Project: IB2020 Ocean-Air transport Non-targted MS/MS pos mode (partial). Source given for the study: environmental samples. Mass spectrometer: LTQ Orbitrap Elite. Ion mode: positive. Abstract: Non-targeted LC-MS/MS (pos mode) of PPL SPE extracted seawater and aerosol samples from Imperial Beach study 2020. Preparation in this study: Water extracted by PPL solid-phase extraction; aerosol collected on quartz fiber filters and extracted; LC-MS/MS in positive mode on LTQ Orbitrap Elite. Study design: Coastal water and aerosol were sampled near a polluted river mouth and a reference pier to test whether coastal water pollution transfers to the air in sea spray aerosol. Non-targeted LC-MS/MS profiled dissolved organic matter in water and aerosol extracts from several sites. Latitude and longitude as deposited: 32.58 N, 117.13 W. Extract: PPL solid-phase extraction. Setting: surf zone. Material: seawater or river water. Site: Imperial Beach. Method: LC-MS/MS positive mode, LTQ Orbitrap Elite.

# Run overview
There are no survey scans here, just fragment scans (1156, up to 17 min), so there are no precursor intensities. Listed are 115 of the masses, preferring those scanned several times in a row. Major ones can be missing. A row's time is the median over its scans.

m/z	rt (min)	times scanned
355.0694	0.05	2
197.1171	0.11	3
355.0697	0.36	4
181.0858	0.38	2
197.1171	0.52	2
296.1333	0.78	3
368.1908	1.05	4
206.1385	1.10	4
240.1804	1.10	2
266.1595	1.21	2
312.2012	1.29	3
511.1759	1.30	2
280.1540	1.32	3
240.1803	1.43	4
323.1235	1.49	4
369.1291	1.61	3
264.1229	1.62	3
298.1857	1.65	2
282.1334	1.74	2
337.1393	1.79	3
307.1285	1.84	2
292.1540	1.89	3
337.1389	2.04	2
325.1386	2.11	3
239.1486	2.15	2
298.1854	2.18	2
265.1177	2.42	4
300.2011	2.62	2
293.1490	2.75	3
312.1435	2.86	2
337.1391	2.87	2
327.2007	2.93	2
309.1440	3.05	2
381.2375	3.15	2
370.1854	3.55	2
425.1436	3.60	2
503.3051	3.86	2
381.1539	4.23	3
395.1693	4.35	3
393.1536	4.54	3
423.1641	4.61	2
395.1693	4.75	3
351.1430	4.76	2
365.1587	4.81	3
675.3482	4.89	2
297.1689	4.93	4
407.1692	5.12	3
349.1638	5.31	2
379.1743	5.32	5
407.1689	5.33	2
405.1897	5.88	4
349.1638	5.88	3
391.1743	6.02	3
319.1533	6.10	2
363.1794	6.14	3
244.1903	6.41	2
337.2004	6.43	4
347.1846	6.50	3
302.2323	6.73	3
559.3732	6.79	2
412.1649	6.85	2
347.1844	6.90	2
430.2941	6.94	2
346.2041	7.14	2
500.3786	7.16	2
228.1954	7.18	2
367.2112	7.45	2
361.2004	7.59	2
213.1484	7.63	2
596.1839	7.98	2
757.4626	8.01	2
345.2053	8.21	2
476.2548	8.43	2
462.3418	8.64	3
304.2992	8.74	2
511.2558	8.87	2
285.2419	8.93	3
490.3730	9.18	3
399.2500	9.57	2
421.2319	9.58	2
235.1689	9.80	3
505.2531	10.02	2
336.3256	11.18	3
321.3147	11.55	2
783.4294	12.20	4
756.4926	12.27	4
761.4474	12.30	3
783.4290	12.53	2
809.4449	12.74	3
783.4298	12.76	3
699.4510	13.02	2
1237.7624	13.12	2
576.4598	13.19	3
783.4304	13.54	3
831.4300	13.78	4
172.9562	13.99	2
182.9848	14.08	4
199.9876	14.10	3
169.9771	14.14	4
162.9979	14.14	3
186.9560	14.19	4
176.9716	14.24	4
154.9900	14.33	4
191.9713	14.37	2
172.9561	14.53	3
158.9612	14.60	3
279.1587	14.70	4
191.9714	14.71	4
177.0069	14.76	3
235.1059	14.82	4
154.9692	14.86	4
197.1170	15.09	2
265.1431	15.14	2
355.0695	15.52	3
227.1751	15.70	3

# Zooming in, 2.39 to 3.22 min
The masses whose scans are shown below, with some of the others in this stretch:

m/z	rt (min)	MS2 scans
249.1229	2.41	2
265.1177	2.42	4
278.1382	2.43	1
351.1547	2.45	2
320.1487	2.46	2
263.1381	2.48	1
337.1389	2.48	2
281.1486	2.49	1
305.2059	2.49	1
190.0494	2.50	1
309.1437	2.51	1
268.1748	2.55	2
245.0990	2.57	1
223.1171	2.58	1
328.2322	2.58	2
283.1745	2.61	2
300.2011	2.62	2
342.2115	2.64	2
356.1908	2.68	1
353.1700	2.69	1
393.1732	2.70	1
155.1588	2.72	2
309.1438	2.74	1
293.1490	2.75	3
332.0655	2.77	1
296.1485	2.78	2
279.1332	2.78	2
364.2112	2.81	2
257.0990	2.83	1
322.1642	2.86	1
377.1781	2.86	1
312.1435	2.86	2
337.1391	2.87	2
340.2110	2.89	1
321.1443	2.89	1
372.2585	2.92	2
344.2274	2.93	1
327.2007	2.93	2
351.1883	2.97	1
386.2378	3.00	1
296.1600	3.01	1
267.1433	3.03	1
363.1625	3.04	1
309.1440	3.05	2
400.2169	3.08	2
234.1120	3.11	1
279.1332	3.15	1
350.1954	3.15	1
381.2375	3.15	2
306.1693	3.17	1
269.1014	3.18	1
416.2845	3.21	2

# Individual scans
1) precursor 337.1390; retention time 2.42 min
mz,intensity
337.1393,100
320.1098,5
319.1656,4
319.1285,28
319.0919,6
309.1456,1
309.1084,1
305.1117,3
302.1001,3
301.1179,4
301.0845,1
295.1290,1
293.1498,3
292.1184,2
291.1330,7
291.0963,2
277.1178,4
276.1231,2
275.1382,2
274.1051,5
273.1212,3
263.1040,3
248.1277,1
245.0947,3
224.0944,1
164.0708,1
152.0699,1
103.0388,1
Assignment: Tentative composition C16H21N2O6+.

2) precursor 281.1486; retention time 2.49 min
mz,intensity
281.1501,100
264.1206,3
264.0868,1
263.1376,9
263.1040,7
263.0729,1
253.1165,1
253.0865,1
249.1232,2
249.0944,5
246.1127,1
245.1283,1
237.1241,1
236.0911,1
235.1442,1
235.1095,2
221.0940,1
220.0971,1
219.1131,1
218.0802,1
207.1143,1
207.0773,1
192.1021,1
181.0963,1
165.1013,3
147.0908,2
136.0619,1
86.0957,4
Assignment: Mass differences fit NH3 to 264.1206, H2O to 263.1376, C2H4 to 253.1165. Small ions: 165.1013 C9H13N2O+, 147.0908 C9H11N2+, 86.0957 C5H12N+. Possible markers: 86.0957 (leucine or isoleucine immonium). No formula scored well. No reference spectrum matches.

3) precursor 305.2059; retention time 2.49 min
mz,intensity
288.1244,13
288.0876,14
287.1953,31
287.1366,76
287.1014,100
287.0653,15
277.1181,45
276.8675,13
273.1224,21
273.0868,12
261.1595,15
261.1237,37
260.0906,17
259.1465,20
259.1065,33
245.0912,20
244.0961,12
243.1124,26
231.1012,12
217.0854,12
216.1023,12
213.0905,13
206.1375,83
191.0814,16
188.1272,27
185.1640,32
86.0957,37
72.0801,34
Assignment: Ion formula C14H29N2O5+; adduct and structure open. This scan alone may not settle the call.

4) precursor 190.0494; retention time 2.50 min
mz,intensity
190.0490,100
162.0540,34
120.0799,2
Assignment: Tentatively Kynurenic acid, O=C(O)c1cc(=O)c2ccccc2[nH]1 (C10H7NO3, [M+H]+). Confidence 0.61.
Structure candidates for C10H7NO3 [M+H]+, most likely first:
- Kynurenic acid, O=C(O)c1cc(=O)c2ccccc2[nH]1 0.61
- 8-hydroxy-2-quinolinecarboxylic acid, O=C(O)c1ccc2cccc(O)c2n1 0.05
- not listed 0.34
Peak assignments:
- 162.0540 = C9H8NO2+
- 190.0490 = precursor

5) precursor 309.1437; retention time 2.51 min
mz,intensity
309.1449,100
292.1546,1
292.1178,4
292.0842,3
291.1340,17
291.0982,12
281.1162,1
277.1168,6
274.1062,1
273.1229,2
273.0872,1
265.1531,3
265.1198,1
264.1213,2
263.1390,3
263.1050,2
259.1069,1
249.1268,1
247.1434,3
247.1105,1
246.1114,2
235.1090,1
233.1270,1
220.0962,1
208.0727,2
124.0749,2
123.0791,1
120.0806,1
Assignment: Mass differences fit CH4O to 277.1168, CO2 to 265.1531, CH3NO to 264.1213. Small ions: 124.0749 C7H10NO+. No formula scored well. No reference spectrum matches.

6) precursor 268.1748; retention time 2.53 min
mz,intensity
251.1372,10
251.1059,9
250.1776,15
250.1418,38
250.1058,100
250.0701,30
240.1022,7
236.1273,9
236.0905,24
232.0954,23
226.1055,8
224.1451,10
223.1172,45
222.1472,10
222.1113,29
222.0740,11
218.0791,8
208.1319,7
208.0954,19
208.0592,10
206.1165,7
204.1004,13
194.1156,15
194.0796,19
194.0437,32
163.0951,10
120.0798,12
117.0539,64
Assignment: Ion formula C11H26NO6+; adduct and structure open. This scan alone may not settle the call.

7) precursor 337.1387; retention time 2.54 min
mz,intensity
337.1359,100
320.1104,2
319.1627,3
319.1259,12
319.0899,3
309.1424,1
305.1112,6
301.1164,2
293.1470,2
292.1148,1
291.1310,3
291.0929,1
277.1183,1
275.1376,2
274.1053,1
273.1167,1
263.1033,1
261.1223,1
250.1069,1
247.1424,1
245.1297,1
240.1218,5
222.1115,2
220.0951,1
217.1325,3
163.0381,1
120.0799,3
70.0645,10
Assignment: Ion formula C16H21N2O6+; adduct and structure open. Confidence 0.98.
Peak assignments:
- 70.0645 = C4H8N+
- 120.0799 = C8H10N+
- 163.0381 = C9H7O3+
- 217.1325 = C13H17N2O+
- 220.0951 = C12H14NO3+
- 222.1115 = C12H16NO3+
- 240.1218 = C12H18NO4+
- 247.1424 = C14H19N2O2+
- 250.1069 = C13H16NO4+
- 261.1223 = C14H17N2O3+
- 274.1053 = C15H16NO4+
- 275.1376 = C15H19N2O3+
- 293.1470 = C15H21N2O4+
- 301.1164 = C16H17N2O4+
- 305.1112 = C15H17N2O5+
- 309.1424 = C15H21N2O5+
- 320.1104 = C16H18NO6+
- 337.1359 = precursor

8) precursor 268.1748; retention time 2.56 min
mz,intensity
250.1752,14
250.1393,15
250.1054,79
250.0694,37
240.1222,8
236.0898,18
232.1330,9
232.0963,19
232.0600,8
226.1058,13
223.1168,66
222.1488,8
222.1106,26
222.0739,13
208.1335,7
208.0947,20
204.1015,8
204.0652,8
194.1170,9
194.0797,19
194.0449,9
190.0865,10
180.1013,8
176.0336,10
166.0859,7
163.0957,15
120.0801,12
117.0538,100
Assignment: Ion formula C11H26NO6+; adduct and structure open. This scan alone may not settle the call.

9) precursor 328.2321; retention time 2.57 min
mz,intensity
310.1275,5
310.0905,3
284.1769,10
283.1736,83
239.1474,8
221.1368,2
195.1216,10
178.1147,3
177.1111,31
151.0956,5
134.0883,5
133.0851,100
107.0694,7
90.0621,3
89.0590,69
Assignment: Ion C14H34NO7+, likely [M+NH4]+ of C14H30O7; structure open. Confidence 0.88. Likely class: Organooxygen compounds.
Structure candidates for C14H30O7 [M+NH4]+, most likely first:
- CCOCCOCCOCCOCCOCCOCCO 0.61
- not listed 0.39
Peak assignments:
- 89.0590 = C4H9O2+
- 107.0694 = C4H11O3+
- 133.0851 = C6H13O3+
- 151.0956 = C6H15O4+
- 177.1111 = C8H17O4+
- 195.1216 = C8H19O5+
- 239.1474 = C10H23O6+
- 283.1736 = C12H27O7+

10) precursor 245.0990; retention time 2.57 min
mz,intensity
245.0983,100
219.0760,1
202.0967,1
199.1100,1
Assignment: Ion formula C9H18NaO6+; adduct and structure open. Another ion of the same compound would help confirm this.

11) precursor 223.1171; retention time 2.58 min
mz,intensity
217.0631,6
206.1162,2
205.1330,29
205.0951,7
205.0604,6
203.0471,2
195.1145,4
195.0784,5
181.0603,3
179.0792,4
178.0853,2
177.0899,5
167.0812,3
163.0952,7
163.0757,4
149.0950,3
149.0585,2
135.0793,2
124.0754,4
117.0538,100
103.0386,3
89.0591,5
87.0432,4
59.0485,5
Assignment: Tentative composition C9H19O6+. Confidence 0.65.
Peak assignments:
- 59.0485 = C3H7O+
- 89.0591 = C4H9O2+
- 117.0538 = C5H9O3+
- 163.0952 = C7H15O4+

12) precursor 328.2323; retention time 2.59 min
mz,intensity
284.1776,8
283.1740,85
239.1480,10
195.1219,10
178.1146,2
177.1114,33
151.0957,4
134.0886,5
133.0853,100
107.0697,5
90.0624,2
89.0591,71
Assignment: Ion C14H34NO7+, likely [M+NH4]+ of C14H30O7; structure open. Confidence 0.89.
Structure candidates for C14H30O7 [M+NH4]+, most likely first:
- CCOCCOCCOCCOCCOCCOCCO 0.61
- not listed 0.39
Peak assignments:
- 89.0591 = C4H9O2+
- 107.0697 = C4H11O3+
- 133.0853 = C6H13O3+
- 151.0957 = C6H15O4+
- 177.1114 = C8H17O4+
- 195.1219 = C8H19O5+
- 239.1480 = C10H23O6+
- 283.1740 = C12H27O7+

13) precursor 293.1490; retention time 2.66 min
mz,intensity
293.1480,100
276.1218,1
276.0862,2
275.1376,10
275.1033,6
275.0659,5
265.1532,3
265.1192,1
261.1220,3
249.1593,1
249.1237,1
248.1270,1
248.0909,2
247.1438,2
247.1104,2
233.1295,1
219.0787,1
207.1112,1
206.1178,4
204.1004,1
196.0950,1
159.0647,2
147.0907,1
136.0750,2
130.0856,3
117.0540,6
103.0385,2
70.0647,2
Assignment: Tentative composition C15H21N2O4+. Confidence 0.84.
Peak assignments:
- 70.0647 = C4H8N+
- 103.0385 = C4H7O3+
- 117.0540 = C5H9O3+
- 130.0856 = C6H12NO2+
- 136.0750 = C8H10NO+
- 147.0907 = C9H11N2+
- 159.0647 = C7H11O4+
- 196.0950 = C10H14NO3+
- 204.1004 = C12H14NO2+
- 207.1112 = C11H15N2O2+
- 248.0909 = C13H14NO4+
- 248.1270 = C14H18NO3+
- 249.1593 = C14H21N2O2+
- 261.1220 = C14H17N2O3+
- 265.1532 = C14H21N2O3+
- 275.1376 = C15H19N2O3+
- 276.1218 = C15H18NO4+
- 293.1480 = precursor

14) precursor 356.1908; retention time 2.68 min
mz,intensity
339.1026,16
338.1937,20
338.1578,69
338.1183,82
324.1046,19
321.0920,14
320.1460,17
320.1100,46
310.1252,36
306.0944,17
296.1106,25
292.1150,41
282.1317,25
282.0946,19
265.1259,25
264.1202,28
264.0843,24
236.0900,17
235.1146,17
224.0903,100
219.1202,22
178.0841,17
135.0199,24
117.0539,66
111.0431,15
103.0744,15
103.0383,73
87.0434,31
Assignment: Tentative composition C14H30NO9+. This scan alone may not settle the call.

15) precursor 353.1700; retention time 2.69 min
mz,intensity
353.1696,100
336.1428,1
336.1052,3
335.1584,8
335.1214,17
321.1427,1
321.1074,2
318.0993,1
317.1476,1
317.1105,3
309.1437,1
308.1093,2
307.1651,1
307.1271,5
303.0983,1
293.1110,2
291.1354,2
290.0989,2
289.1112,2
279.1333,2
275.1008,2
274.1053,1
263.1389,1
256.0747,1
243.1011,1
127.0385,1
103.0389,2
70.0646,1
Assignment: Tentative composition C17H25N2O6+. Another ion of the same compound would help confirm this.

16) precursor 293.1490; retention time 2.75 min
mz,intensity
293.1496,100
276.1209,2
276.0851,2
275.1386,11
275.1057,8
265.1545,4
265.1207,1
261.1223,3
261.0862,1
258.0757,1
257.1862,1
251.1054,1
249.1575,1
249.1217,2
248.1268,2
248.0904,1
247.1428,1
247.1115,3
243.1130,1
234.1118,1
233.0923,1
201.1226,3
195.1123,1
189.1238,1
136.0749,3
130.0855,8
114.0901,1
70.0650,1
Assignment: Tentative composition C15H21N2O4+.

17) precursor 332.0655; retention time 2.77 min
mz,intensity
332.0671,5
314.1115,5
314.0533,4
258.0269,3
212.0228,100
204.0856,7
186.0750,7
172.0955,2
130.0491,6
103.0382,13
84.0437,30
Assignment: Small ions: 130.0491 C5H8NO3+, 103.0382 C4H7O3+, 84.0437 C4H6NO+. Possible markers: 84.0437 (glutamate or glutamine fragment). Formula candidates: C9H20NO8P2+, score 0.25. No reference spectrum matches.

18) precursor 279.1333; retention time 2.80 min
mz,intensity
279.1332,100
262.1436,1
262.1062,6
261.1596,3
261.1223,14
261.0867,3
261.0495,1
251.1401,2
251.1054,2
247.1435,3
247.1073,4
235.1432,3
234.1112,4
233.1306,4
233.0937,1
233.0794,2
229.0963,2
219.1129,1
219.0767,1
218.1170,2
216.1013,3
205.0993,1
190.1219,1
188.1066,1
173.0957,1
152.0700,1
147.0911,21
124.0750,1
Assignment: Ion C14H19N2O4+, likely [M+H]+ of C14H18N2O4; structure open. Confidence 0.77.
Peak assignments:
- 124.0750 = C7H10NO+
- 147.0911 = C9H11N2+
- 152.0700 = C8H10NO2+
- 173.0957 = C12H13O+
- 188.1066 = C12H14NO+
- 190.1219 = C12H16NO+
- 216.1013 = C13H14NO2+
- 218.1170 = C13H16NO2+
- 229.0963 = C13H13N2O2+
- 233.0794 = C13H13O4+
- 234.1112 = C13H16NO3+
- 235.1432 = C13H19N2O2+
- 247.1073 = C13H15N2O3+
- 261.1223 = C14H17N2O3+
- 262.1062 = C14H16NO4+
- 279.1332 = precursor

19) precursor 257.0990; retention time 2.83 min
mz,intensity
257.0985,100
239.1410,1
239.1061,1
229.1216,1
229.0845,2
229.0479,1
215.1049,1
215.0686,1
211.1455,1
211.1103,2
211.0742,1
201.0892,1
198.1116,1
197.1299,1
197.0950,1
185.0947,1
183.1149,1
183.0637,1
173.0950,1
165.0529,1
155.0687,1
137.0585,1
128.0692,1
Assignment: Ion formula C10H18NaO6+; adduct and structure open. Another ion of the same compound would help confirm this.

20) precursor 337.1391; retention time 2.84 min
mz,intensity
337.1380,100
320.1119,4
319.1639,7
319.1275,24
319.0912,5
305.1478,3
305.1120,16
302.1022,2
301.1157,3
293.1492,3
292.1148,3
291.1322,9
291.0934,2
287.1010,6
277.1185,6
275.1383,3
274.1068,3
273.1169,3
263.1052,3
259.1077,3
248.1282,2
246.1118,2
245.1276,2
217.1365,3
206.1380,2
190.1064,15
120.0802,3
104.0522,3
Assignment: Tentative composition C16H21N2O6+. Confidence 0.81.
Peak assignments:
- 120.0802 = C8H10N+
- 190.1064 = C8H16NO4+
- 245.1276 = C14H17N2O2+
- 246.1118 = C14H16NO3+
- 274.1068 = C15H16NO4+
- 275.1383 = C15H19N2O3+
- 287.1010 = C15H15N2O4+
- 291.1322 = C15H19N2O4+
- 301.1157 = C16H17N2O4+
- 305.1120 = C15H17N2O5+
- 319.1275 = C16H19N2O5+
- 320.1119 = C16H18NO6+
- 337.1380 = precursor

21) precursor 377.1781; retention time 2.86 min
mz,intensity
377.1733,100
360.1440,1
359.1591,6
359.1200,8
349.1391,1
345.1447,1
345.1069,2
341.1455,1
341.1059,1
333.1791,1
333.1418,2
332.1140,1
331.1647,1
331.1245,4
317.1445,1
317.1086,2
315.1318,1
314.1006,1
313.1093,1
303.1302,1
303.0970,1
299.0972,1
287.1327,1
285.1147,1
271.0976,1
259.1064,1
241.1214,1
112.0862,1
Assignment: Reads as calcium adduct ion (CaC15H33N2O4S+). Confidence 0.62.

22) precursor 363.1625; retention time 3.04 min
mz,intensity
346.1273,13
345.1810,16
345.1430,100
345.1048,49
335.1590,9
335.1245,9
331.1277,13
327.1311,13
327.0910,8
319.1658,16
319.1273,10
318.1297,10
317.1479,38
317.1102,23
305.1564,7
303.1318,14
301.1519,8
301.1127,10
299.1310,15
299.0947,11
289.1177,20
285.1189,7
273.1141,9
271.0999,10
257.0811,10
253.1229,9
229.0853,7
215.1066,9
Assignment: Reads as calcium adduct ion (CaC14H31N2O4S+). Confidence 0.67.

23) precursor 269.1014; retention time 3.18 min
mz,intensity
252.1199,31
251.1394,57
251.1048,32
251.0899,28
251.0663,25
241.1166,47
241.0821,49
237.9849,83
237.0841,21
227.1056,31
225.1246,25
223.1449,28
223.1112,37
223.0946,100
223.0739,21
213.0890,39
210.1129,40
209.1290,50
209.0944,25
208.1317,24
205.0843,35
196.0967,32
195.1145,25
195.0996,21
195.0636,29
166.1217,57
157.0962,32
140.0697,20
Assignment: Mass differences fit H2O to 251.0899, CH2O2 to 223.0946, CH2O2 + H2O to 205.0843, C2H2O3 to 195.0996. Small ions: 157.0962 C7H13N2O2+, 140.0697 C7H10NO2+. No formula scored well. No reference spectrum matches.

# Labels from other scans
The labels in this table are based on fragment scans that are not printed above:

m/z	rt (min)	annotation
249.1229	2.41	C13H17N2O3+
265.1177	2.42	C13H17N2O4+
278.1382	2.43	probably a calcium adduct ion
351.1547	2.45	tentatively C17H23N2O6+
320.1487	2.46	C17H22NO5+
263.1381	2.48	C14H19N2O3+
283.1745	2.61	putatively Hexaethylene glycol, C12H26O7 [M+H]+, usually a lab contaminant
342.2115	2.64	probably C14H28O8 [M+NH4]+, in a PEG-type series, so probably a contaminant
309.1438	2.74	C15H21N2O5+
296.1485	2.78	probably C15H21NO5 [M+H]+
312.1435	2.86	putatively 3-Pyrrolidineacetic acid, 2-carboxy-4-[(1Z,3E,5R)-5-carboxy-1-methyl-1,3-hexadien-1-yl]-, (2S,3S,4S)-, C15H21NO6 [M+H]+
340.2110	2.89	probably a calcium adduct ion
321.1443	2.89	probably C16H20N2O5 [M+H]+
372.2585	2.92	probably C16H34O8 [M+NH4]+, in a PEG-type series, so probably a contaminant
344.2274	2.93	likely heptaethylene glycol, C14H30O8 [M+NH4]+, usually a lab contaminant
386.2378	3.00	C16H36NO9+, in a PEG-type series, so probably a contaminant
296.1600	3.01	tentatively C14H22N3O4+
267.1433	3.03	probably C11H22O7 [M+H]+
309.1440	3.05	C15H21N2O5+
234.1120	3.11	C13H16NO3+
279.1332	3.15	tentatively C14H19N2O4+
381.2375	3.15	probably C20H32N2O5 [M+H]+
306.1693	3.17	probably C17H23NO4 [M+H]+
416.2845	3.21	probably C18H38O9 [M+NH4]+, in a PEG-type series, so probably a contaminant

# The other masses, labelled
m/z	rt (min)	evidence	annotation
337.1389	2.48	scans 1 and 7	tentatively C16H21N2O6+
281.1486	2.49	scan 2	unlabelled
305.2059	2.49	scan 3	probably C14H29N2O5+
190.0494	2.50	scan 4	tentatively Kynurenic acid, C10H7NO3 [M+H]+
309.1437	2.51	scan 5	unlabelled
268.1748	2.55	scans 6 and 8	probably C11H26NO6+
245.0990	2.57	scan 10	probably C9H18NaO6+
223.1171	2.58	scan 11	tentatively C9H19O6+
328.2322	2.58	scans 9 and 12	probably C14H30O7 [M+NH4]+, in a PEG-type series, so probably a contaminant
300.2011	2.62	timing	probably [M+NH4]+ of the molecule that gives 283.1745 (putatively Hexaethylene glycol), usually a lab contaminant
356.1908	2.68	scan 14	tentatively C14H30NO9+
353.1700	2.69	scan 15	tentatively C17H25N2O6+
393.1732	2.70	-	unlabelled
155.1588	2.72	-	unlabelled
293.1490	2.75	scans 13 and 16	tentatively C15H21N2O4+
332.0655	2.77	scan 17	unlabelled
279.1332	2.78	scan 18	probably C14H18N2O4 [M+H]+
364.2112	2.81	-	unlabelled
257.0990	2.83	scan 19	probably C10H18NaO6+
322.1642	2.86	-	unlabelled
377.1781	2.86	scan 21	probably a calcium adduct ion
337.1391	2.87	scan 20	tentatively C16H21N2O6+
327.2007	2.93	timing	probably [M+H]+ of the molecule that gives 344.2274 (likely heptaethylene glycol), usually a lab contaminant
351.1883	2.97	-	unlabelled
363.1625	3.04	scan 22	probably a calcium adduct ion
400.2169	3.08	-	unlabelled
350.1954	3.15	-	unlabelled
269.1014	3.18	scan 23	unlabelled

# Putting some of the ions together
- At 2.61 min, 2 masses probably come from one molecule, putatively Hexaethylene glycol (C12H26O7), usually a lab contaminant: 283.1745 [M+H]+ and 300.2011 [M+NH4]+.
- At 2.93 min, 2 masses probably come from one molecule, likely heptaethylene glycol (C14H30O8), usually a lab contaminant: 344.2274 [M+NH4]+ and 327.2007 [M+H]+.